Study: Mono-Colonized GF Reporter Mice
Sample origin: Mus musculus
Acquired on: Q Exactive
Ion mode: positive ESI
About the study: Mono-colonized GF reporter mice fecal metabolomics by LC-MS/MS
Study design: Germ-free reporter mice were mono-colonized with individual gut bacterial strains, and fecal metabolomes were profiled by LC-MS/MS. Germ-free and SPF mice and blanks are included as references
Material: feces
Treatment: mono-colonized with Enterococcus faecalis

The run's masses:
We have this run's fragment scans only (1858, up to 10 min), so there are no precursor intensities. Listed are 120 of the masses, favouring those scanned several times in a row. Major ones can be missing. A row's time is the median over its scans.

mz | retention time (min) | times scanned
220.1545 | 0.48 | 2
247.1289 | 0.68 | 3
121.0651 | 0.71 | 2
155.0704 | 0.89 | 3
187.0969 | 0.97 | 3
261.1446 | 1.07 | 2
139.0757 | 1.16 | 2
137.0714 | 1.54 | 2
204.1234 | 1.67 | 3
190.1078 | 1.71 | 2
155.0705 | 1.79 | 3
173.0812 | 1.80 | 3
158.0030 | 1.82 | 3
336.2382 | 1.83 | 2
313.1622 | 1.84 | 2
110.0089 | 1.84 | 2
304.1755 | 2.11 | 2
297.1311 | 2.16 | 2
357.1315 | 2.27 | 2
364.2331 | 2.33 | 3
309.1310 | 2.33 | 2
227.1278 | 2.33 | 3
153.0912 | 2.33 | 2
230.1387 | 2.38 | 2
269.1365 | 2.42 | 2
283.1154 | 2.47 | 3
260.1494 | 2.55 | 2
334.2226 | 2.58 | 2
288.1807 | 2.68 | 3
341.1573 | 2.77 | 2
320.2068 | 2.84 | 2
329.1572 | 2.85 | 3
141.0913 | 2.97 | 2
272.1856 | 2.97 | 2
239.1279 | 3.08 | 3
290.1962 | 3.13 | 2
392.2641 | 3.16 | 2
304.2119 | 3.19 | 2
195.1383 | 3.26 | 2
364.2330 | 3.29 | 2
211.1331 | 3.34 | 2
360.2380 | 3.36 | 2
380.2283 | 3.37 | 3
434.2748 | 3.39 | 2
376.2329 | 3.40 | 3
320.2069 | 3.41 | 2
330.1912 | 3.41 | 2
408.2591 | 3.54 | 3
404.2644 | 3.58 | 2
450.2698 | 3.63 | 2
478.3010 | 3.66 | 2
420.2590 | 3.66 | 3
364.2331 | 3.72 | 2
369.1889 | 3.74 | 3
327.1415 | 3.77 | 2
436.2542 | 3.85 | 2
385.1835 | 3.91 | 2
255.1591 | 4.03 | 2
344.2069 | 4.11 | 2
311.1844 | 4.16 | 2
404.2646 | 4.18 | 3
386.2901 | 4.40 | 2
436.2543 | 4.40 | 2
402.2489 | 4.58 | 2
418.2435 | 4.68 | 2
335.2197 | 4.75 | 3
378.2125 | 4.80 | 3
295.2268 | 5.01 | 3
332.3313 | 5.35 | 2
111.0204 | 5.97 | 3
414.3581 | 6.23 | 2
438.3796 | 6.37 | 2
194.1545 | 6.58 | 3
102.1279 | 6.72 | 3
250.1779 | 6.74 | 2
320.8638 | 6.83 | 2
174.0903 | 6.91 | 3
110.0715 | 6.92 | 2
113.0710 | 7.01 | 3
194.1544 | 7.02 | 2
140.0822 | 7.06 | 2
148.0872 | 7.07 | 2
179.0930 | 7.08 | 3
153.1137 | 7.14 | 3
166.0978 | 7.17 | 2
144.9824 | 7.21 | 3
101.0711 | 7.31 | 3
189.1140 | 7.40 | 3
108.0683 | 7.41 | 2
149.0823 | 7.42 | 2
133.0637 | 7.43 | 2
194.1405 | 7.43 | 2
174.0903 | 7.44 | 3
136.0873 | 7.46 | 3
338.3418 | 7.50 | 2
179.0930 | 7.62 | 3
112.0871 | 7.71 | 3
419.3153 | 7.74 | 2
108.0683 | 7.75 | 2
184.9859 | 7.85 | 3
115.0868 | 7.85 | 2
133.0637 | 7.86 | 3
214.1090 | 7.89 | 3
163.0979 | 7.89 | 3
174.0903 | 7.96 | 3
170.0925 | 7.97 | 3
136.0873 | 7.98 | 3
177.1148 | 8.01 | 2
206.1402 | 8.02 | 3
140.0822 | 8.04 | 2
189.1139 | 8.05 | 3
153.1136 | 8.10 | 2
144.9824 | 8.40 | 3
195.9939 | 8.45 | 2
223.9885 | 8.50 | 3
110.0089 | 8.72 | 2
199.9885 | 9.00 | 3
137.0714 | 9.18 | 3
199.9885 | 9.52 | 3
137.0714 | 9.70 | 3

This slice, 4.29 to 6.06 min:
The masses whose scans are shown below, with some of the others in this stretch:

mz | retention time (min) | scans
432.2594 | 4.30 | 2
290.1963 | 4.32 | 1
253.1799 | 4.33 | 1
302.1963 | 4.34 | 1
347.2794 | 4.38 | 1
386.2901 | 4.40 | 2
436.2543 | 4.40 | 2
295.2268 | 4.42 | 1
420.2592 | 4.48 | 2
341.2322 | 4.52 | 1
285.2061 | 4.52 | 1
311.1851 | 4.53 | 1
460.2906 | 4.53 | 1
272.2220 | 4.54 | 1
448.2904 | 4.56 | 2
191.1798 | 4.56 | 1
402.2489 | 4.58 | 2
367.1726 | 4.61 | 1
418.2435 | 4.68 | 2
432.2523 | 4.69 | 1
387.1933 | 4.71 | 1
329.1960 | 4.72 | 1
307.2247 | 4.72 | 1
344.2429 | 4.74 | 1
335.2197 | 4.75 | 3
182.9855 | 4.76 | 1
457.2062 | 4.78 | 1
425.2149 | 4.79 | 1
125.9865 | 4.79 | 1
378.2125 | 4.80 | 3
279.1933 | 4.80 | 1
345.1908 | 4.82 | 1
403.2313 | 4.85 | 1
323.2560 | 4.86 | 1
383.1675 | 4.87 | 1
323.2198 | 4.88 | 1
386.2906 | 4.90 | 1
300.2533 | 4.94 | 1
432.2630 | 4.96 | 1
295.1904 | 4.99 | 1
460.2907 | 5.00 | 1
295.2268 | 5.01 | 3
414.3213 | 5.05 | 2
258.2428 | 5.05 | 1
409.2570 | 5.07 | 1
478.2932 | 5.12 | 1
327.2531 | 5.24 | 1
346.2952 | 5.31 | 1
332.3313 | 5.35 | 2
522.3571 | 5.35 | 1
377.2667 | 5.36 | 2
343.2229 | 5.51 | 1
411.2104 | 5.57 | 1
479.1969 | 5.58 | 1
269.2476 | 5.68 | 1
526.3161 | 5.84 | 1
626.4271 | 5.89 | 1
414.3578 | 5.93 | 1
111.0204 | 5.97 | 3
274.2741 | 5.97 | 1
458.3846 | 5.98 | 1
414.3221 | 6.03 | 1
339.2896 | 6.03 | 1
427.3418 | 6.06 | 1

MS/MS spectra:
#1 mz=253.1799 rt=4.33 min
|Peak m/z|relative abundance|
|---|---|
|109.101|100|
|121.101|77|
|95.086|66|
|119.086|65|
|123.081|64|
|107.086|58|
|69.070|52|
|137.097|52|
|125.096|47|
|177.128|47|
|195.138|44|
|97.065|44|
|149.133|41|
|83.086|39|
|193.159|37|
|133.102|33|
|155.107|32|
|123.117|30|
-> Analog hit: 1-methyl-4-(6-methylhept-5-en-2-yl)-2,3-dioxabicyclo[2.2.2]oct-5-ene | CC(C)=CCCC(C)C12C=CC(C)(CC1)OO2 | [M+H-H2O]+ | delta +34.0055 | +H2O2. 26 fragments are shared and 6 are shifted. Ion formula C15H25O3+. The link is tentative.
Annotated peaks: m/z 195.138 C12H19O2+ (C3H6O lost); m/z 177.128 C12H17O+ (C3H8O2 lost); m/z 155.107 C9H15O2+ (C6H10O lost); m/z 149.133 C11H17+ (C4H8O3 lost); m/z 137.097 C9H13O+ (C6H12O2 lost); m/z 133.102 C10H13+ (C5H12O3 lost); m/z 125.096 C8H13O+ (C7H12O2 lost); m/z 123.117 C9H15+ (C6H10O3 lost); m/z 119.086 C9H11+ (C6H14O3 lost); m/z 109.101 C8H13+ (C7H12O3 lost); m/z 107.086 C8H11+ (C7H14O3 lost); m/z 97.065 C6H9O+ (C9H16O2 lost); m/z 95.086 C7H11+ (C8H14O3 lost); m/z 83.086 C6H11+ (C9H14O3 lost); m/z 69.070 C5H9+ (C10H16O3 lost)

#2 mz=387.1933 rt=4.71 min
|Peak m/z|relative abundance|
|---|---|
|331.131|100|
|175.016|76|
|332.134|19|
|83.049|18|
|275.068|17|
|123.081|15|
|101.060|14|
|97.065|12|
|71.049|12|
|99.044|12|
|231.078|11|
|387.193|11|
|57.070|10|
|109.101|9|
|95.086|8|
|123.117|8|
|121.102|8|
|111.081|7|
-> Ion C21H27N2O5+, likely [M+H]+ of C21H26N2O5; structure open.
Annotated peaks: m/z 387.193 precursor; m/z 331.131 C17H19N2O5+ (C4H8 lost); m/z 275.068 C13H11N2O5+ (C8H16 lost); m/z 123.117 C9H15+; m/z 111.081 C7H11O+; m/z 109.101 C8H13+; m/z 101.060 C5H9O2+; m/z 99.044 C5H7O2+; m/z 97.065 C6H9O+; m/z 95.086 C7H11+; m/z 83.049 C5H7O+; m/z 71.049 C4H7O+; m/z 57.070 C4H9+

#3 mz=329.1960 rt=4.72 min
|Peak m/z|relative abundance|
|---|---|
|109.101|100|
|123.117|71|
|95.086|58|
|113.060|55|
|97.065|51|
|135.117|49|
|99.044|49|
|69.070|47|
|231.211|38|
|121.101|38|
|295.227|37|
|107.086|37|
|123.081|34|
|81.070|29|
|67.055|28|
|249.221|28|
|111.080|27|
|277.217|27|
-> Best ion formula, uncertain: C17H29O6+.
Annotated peaks: m/z 135.117 C10H15+ (C7H14O6 lost); m/z 123.117 C9H15+; m/z 113.060 C6H9O2+; m/z 111.080 C7H11O+; m/z 109.101 C8H13+; m/z 107.086 C8H11+; m/z 99.044 C5H7O2+; m/z 97.065 C6H9O+; m/z 95.086 C7H11+; m/z 81.070 C6H9+; m/z 69.070 C5H9+; m/z 67.055 C5H7+

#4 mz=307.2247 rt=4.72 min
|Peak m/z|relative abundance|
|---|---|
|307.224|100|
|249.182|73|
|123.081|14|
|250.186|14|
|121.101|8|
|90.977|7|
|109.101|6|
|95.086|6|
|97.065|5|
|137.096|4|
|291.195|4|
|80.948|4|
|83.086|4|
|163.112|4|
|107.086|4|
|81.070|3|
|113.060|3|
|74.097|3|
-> Best ion formula, uncertain: C17H32NaO3+.
Annotated peaks: m/z 307.224 precursor; m/z 291.195 C16H28NaO3+ (CH4 lost); m/z 249.182 C14H26NaO2+ (C3H6O lost); m/z 163.112 C11H15O+; m/z 137.096 C9H13O+; m/z 113.060 C6H9O2+ (C11H23NaO lost); m/z 109.101 C8H13+ (C9H19NaO3 lost); m/z 107.086 C8H11+; m/z 97.065 C6H9O+; m/z 95.086 C7H11+; m/z 83.086 C6H11+; m/z 81.070 C6H9+

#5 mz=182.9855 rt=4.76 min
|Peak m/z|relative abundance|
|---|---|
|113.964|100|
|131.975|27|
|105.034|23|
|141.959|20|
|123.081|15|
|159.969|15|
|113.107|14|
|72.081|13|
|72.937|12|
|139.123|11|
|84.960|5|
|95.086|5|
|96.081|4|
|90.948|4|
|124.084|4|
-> Reads as inorganic or metal-containing ion.

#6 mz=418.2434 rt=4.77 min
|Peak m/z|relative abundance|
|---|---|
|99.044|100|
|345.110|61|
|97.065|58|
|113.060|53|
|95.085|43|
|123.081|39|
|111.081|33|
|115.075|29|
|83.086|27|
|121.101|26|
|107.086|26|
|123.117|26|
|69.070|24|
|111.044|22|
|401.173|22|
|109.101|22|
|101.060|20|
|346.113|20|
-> Best ion formula, uncertain: C20H36NO8+.
Annotated peaks: m/z 123.117 C9H15+; m/z 115.075 C6H11O2+; m/z 113.060 C6H9O2+; m/z 111.081 C7H11O+; m/z 111.044 C6H7O2+; m/z 109.101 C8H13+; m/z 107.086 C8H11+; m/z 101.060 C5H9O2+; m/z 99.044 C5H7O2+; m/z 97.065 C6H9O+; m/z 95.085 C7H11+; m/z 83.086 C6H11+; m/z 69.070 C5H9+

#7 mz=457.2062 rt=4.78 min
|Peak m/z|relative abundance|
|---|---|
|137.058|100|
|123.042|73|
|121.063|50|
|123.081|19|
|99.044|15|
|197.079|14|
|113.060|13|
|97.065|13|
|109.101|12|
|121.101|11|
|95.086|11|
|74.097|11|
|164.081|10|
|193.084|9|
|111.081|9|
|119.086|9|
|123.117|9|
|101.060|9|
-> Small ions: 123.117 C9H15+, 119.086 C9H11+, 109.101 C8H13+, 95.086 C7H11+, 74.097 C4H12N+. No formula scored well. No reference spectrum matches.

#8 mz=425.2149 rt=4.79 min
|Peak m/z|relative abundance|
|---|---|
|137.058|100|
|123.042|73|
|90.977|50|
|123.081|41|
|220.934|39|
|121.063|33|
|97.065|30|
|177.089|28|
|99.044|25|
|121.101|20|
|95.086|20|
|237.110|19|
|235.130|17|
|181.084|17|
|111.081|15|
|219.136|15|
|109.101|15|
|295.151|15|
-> Best ion formula, uncertain: C20H34NaO8+.
Annotated peaks: m/z 295.151 C14H24NaO5+ (C6H10O3 lost); m/z 237.110 C11H18NaO4+ (C9H16O4 lost); m/z 235.130 C12H20NaO3+ (C8H14O5 lost); m/z 219.136 C12H20NaO2+; m/z 181.084 C8H14NaO3+; m/z 177.089 C9H14NaO2+; m/z 137.058 C6H10NaO2+; m/z 123.042 C5H8NaO2+; m/z 121.063 C6H10NaO+; m/z 111.081 C7H11O+; m/z 109.101 C8H13+; m/z 99.044 C5H7O2+; m/z 97.065 C6H9O+; m/z 95.086 C7H11+

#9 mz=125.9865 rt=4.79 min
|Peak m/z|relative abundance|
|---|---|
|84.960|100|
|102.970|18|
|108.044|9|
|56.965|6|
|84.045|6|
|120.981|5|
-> Likely calcium adduct ion: CaC3H4NO2+.

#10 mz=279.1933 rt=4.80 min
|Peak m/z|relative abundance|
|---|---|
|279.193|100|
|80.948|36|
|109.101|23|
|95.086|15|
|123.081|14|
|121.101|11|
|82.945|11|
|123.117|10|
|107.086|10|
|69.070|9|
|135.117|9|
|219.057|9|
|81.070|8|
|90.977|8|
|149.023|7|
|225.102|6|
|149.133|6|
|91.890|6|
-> Ion C15H28NaO3+, likely [M+Na]+ of C15H28O3; structure open. This ion alone may not settle the call.
Annotated peaks: m/z 279.193 precursor; m/z 149.133 C11H17+; m/z 135.117 C10H15+; m/z 123.117 C9H15+ (C6H13NaO3 lost); m/z 109.101 C8H13+ (C7H15NaO3 lost); m/z 107.086 C8H11+; m/z 95.086 C7H11+ (C8H17NaO3 lost); m/z 81.070 C6H9+ (C9H19NaO3 lost); m/z 69.070 C5H9+

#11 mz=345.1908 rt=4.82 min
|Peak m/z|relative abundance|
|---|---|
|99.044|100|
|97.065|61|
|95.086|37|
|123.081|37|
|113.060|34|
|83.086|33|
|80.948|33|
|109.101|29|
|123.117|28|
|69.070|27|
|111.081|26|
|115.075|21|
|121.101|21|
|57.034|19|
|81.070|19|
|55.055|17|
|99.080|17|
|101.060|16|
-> Best ion formula, uncertain: C17H29O7+.
Annotated peaks: m/z 123.117 C9H15+; m/z 115.075 C6H11O2+; m/z 113.060 C6H9O2+; m/z 111.081 C7H11O+; m/z 109.101 C8H13+; m/z 101.060 C5H9O2+; m/z 99.080 C6H11O+; m/z 99.044 C5H7O2+; m/z 97.065 C6H9O+; m/z 95.086 C7H11+; m/z 83.086 C6H11+; m/z 81.070 C6H9+; m/z 69.070 C5H9+; m/z 57.034 C3H5O+; m/z 55.055 C4H7+

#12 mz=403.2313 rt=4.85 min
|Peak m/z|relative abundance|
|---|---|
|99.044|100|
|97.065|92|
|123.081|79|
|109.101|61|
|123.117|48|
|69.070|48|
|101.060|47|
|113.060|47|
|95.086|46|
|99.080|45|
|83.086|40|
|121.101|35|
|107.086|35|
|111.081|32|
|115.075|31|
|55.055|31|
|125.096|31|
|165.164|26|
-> Small ions: 165.164 C12H21+, 123.117 C9H15+, 111.081 C7H11O+, 109.101 C8H13+, 107.086 C8H11+, 95.086 C7H11+, 83.086 C6H11+, 69.070 C5H9+, 55.055 C4H7+. No formula scored well. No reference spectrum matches.

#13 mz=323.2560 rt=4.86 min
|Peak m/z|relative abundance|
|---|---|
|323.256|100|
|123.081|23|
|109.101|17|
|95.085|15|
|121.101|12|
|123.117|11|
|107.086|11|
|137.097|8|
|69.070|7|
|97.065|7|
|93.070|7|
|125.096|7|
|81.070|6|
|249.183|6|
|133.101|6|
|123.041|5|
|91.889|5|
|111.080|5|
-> Small ions: 123.117 C9H15+, 109.101 C8H13+, 107.086 C8H11+, 95.085 C7H11+, 93.070 C7H9+, 81.070 C6H9+, 69.070 C5H9+. Ranked ion formulas (unconfirmed): C18H36NaO3+, score 0.11. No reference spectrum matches.

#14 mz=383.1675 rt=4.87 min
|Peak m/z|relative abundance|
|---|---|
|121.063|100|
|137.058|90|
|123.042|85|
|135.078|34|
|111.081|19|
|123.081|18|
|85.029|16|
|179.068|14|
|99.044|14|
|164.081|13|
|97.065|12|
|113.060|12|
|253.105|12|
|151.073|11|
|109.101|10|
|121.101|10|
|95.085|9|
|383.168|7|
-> Ion C17H28NaO8+, likely [M+Na]+ of C17H28O8; structure open.
Annotated peaks: m/z 383.168 precursor; m/z 253.105 C11H18NaO5+ (C6H10O3 lost); m/z 179.068 C8H12NaO3+; m/z 151.073 C7H12NaO2+; m/z 137.058 C6H10NaO2+; m/z 135.078 C7H12NaO+; m/z 123.042 C5H8NaO2+; m/z 121.063 C6H10NaO+; m/z 113.060 C6H9O2+; m/z 111.081 C7H11O+; m/z 109.101 C8H13+; m/z 99.044 C5H7O2+; m/z 97.065 C6H9O+; m/z 95.085 C7H11+; m/z 85.029 C4H5O2+

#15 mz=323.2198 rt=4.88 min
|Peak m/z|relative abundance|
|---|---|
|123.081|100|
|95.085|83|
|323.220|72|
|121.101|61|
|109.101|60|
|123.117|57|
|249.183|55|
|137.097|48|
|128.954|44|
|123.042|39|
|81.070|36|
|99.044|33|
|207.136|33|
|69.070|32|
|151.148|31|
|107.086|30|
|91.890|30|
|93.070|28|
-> Best ion formula, uncertain: C14H31N2O6+. This spectrum alone may not be enough to confirm it.
Annotated peaks: m/z 323.220 precursor; m/z 151.148 C11H19+; m/z 137.097 C9H13O+; m/z 123.117 C9H15+; m/z 109.101 C8H13+; m/z 107.086 C8H11+; m/z 99.044 C5H7O2+; m/z 95.085 C7H11+; m/z 93.070 C7H9+; m/z 81.070 C6H9+; m/z 69.070 C5H9+
Ranked candidates for C7H16NO3 [2M+H]+: Carnitine, C[N+](C)(C)CC(O)CC(=O)O: 12%; not listed: 88%

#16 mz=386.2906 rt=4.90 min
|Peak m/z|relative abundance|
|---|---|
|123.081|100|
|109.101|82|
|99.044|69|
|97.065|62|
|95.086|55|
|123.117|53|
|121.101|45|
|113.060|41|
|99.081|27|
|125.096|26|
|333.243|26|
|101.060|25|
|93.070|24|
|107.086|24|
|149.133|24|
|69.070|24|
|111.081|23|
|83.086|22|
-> Ion C21H40NO5+, likely [M+NH4]+ of C21H36O5; structure open.
Annotated peaks: m/z 333.243 C21H33O3+ (2 H2O + NH3 lost); m/z 149.133 C11H17+; m/z 125.096 C8H13O+; m/z 123.117 C9H15+; m/z 113.060 C6H9O2+; m/z 111.081 C7H11O+; m/z 109.101 C8H13+; m/z 107.086 C8H11+; m/z 101.060 C5H9O2+; m/z 99.081 C6H11O+; m/z 99.044 C5H7O2+; m/z 97.065 C6H9O+; m/z 95.086 C7H11+; m/z 93.070 C7H9+; m/z 83.086 C6H11+; m/z 69.070 C5H9+
Ranked candidates for C21H36O5 [M+NH4]+: CCC1OC(=O)C(C)C(O)C(C)C(O)C(C)CC(C)C(=O)C(C)=CC1C: 16%; not listed: 84%

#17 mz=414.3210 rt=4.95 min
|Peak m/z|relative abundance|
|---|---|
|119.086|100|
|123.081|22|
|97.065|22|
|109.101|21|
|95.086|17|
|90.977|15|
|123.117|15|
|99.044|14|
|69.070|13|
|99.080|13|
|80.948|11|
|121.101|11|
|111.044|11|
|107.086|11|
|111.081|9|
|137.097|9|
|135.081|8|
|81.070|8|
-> Ion C23H44NO5+, likely [M+NH4]+ of C23H40O5; structure open.
Annotated peaks: m/z 137.097 C9H13O+; m/z 135.081 C9H11O+; m/z 123.117 C9H15+; m/z 119.086 C9H11+; m/z 111.081 C7H11O+; m/z 111.044 C6H7O2+; m/z 109.101 C8H13+; m/z 107.086 C8H11+; m/z 99.080 C6H11O+; m/z 99.044 C5H7O2+; m/z 97.065 C6H9O+; m/z 95.086 C7H11+; m/z 81.070 C6H9+; m/z 69.070 C5H9+

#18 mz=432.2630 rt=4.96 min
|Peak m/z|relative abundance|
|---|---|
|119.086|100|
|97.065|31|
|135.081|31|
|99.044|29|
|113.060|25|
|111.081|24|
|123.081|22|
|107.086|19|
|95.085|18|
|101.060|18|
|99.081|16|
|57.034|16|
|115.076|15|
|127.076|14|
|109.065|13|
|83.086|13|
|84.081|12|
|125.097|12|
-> Small ions: 135.081 C9H11O+, 127.076 C7H11O2+, 125.097 C8H13O+, 119.086 C9H11+, 115.076 C6H11O2+, 113.060 C6H9O2+, 109.065 C7H9O+, 107.086 C8H11+, 99.081 C6H11O+, 95.085 C7H11+, 84.081 C5H10N+, 83.086 C6H11+, 57.034 C3H5O+. No formula scored well. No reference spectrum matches.

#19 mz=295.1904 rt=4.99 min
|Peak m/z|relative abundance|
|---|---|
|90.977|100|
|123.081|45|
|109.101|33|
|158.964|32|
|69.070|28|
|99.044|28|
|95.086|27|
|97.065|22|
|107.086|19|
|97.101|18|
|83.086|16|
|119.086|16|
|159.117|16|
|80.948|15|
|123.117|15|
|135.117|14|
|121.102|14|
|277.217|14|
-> Best ion formula, uncertain: C17H27O4+.
Annotated peaks: m/z 159.117 C12H15+ (C5H12O4 lost); m/z 135.117 C10H15+ (C7H12O4 lost); m/z 123.117 C9H15+ (C8H12O4 lost); m/z 119.086 C9H11+ (C8H16O4 lost); m/z 109.101 C8H13+ (C9H14O4 lost); m/z 107.086 C8H11+ (C9H16O4 lost); m/z 99.044 C5H7O2+ (C12H20O2 lost); m/z 97.101 C7H13+ (C10H14O4 lost); m/z 97.065 C6H9O+ (C11H18O3 lost); m/z 95.086 C7H11+; m/z 83.086 C6H11+; m/z 69.070 C5H9+

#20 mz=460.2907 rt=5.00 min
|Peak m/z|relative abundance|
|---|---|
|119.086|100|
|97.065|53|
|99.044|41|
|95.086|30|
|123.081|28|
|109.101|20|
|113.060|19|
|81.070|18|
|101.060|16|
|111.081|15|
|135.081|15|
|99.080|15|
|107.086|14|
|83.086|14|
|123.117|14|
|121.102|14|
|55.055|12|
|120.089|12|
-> Ion C23H42NO8+, likely [M+NH4]+ of C23H38O8; structure open. This scan alone may not settle the call.
Annotated peaks: m/z 135.081 C9H11O+; m/z 123.117 C9H15+; m/z 119.086 C9H11+; m/z 113.060 C6H9O2+; m/z 111.081 C7H11O+; m/z 109.101 C8H13+; m/z 107.086 C8H11+; m/z 101.060 C5H9O2+; m/z 99.080 C6H11O+; m/z 99.044 C5H7O2+; m/z 97.065 C6H9O+; m/z 95.086 C7H11+; m/z 83.086 C6H11+; m/z 81.070 C6H9+; m/z 55.055 C4H7+

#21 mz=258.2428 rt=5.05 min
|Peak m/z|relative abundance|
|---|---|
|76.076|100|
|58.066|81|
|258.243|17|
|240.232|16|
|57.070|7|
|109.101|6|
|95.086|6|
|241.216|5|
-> Ion C15H32NO2+, likely [M+H]+ of C15H31NO2; structure open. Class: Fatty Acyls.
Annotated peaks: m/z 258.243 precursor; m/z 241.216 C15H29O2+ (NH3 lost); m/z 240.232 C15H30NO+ (H2O lost); m/z 109.101 C8H13+; m/z 95.086 C7H11+; m/z 76.076 C3H10NO+ (C12H22O lost); m/z 58.066 C3H8N+; m/z 57.070 C4H9+

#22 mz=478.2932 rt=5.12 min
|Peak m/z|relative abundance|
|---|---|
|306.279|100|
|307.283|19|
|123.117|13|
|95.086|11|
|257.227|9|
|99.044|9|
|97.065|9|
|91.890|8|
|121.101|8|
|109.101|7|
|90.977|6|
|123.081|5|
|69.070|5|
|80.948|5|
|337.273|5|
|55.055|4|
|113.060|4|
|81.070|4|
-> Ion C23H45NO7P+, likely [M+H]+ of C23H44NO7P; structure open. Class: Glycerophospholipids.
Annotated peaks: m/z 337.273 C21H37O3+ (C2H8NO4P lost); m/z 306.279 C20H36NO+ (C3H9O6P lost); m/z 257.227 C19H29+; m/z 123.117 C9H15+; m/z 113.060 C6H9O2+; m/z 109.101 C8H13+; m/z 99.044 C5H7O2+; m/z 97.065 C6H9O+; m/z 95.086 C7H11+; m/z 81.070 C6H9+; m/z 69.070 C5H9+; m/z 55.055 C4H7+
Ranked candidates for C23H44NO7P [M+H]+: GP-NAE 18:2, CCCCCC=CCC=CCCCCCCCC(=O)NCCOP(=O)(O)OCC(O)CO: 43%; CCCCCC=CCC=CCCCCCCCC(=O)C(CN)OP(=O)(O)OCC(O)CO: 5%; not listed: 52%

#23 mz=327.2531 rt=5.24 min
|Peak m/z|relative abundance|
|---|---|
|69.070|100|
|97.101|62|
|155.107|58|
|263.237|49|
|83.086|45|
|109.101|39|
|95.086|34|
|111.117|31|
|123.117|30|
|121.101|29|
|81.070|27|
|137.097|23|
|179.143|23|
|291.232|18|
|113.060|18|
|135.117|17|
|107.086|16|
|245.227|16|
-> Ion C19H35O4+, likely [M+H]+ of C19H34O4; structure open.
Annotated peaks: m/z 291.232 C19H31O2+ (2 H2O lost); m/z 263.237 C18H31O+ (CH2O2 + H2O lost); m/z 245.227 C18H29+; m/z 179.143 C12H19O+ (C7H16O3 lost); m/z 155.107 C9H15O2+ (C10H20O2 lost); m/z 137.097 C9H13O+ (C10H22O3 lost); m/z 135.117 C10H15+ (C9H20O4 lost); m/z 123.117 C9H15+; m/z 113.060 C6H9O2+; m/z 111.117 C8H15+; m/z 109.101 C8H13+; m/z 107.086 C8H11+; m/z 97.101 C7H13+; m/z 95.086 C7H11+; m/z 83.086 C6H11+; m/z 81.070 C6H9+; m/z 69.070 C5H9+

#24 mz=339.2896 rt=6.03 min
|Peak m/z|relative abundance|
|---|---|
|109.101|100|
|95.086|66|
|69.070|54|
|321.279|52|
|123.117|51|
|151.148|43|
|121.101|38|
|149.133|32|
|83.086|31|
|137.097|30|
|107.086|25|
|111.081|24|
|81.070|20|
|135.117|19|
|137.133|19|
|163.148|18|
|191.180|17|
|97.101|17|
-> Level 3: related to FA 18:1, with +C3H4O (+56.0262 Da). 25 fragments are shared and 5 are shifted. Likely C21H38O3, observed as [M+H]+. The formula is firmer than the structure.
Annotated peaks: m/z 321.279 C21H37O2+ (H2O lost); m/z 163.148 C12H19+ (C9H20O3 lost); m/z 151.148 C11H19+ (C10H20O3 lost); m/z 149.133 C11H17+ (C10H22O3 lost); m/z 137.133 C10H17+; m/z 137.097 C9H13O+; m/z 135.117 C10H15+; m/z 123.117 C9H15+; m/z 111.081 C7H11O+; m/z 109.101 C8H13+; m/z 107.086 C8H11+; m/z 97.101 C7H13+; m/z 95.086 C7H11+; m/z 83.086 C6H11+; m/z 81.070 C6H9+; m/z 69.070 C5H9+

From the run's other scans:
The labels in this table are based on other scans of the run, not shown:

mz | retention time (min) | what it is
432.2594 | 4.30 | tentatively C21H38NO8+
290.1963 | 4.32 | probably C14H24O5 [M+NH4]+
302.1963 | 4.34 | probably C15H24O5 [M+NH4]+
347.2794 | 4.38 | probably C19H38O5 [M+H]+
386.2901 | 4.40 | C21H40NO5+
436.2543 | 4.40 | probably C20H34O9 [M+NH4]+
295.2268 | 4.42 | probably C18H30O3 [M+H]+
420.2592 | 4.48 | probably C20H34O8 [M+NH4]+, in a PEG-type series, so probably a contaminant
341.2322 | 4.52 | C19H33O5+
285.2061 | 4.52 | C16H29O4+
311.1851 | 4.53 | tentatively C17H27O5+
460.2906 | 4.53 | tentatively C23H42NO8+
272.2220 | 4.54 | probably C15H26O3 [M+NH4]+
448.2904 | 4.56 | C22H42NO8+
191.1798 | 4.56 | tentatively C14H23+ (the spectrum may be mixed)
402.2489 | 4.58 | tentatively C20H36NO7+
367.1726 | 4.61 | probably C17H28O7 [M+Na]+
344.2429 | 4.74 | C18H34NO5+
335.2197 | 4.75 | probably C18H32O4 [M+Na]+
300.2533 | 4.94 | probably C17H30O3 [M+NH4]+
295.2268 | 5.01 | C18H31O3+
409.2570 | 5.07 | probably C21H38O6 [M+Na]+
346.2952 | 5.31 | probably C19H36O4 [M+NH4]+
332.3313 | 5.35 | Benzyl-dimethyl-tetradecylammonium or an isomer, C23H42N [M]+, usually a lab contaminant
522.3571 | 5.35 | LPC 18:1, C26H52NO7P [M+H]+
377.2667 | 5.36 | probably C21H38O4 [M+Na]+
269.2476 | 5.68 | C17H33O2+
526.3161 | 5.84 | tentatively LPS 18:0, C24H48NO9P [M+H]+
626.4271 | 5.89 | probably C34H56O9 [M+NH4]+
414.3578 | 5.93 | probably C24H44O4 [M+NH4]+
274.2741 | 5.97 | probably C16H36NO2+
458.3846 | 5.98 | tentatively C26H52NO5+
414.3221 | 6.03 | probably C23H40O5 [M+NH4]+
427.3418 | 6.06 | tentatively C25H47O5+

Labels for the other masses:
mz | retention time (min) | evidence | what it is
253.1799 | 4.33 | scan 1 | C15H25O3+
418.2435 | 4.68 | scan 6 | tentatively C20H36NO8+
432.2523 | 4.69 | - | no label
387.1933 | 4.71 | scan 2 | probably C21H26N2O5 [M+H]+
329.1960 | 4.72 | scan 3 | tentatively C17H29O6+
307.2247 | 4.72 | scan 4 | tentatively C17H32NaO3+
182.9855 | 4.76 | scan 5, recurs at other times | probably an inorganic or metal-containing ion (perhaps background, or a peak's tail)
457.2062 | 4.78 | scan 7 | no label
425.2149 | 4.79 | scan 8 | tentatively C20H34NaO8+
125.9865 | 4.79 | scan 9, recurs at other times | probably a calcium adduct ion (perhaps background, or a peak's tail)
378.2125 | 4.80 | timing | probably [M+NH4]+ of the molecule that gives 383.1675 (C17H28O8)
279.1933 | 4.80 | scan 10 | probably C15H28O3 [M+Na]+
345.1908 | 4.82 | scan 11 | tentatively C17H29O7+
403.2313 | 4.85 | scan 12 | no label
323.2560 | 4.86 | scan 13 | no label
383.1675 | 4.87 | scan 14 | probably C17H28O8 [M+Na]+
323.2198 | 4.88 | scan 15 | tentatively C14H31N2O6+
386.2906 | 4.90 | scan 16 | probably C21H36O5 [M+NH4]+
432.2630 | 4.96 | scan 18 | no label
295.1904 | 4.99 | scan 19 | tentatively C17H27O4+
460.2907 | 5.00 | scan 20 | probably C23H38O8 [M+NH4]+
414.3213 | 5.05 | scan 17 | probably C23H40O5 [M+NH4]+
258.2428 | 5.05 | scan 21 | probably C15H31NO2 [M+H]+
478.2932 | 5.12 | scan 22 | probably C23H44NO7P [M+H]+
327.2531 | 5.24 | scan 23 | probably C19H34O4 [M+H]+
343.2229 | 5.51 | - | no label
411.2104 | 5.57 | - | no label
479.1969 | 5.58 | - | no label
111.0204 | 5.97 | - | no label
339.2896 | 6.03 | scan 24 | probably C21H38O3 [M+H]+

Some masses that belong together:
- At 4.87 min, 2 masses probably come from one molecule, C17H28O8: 383.1675 [M+Na]+ and 378.2125 [M+NH4]+.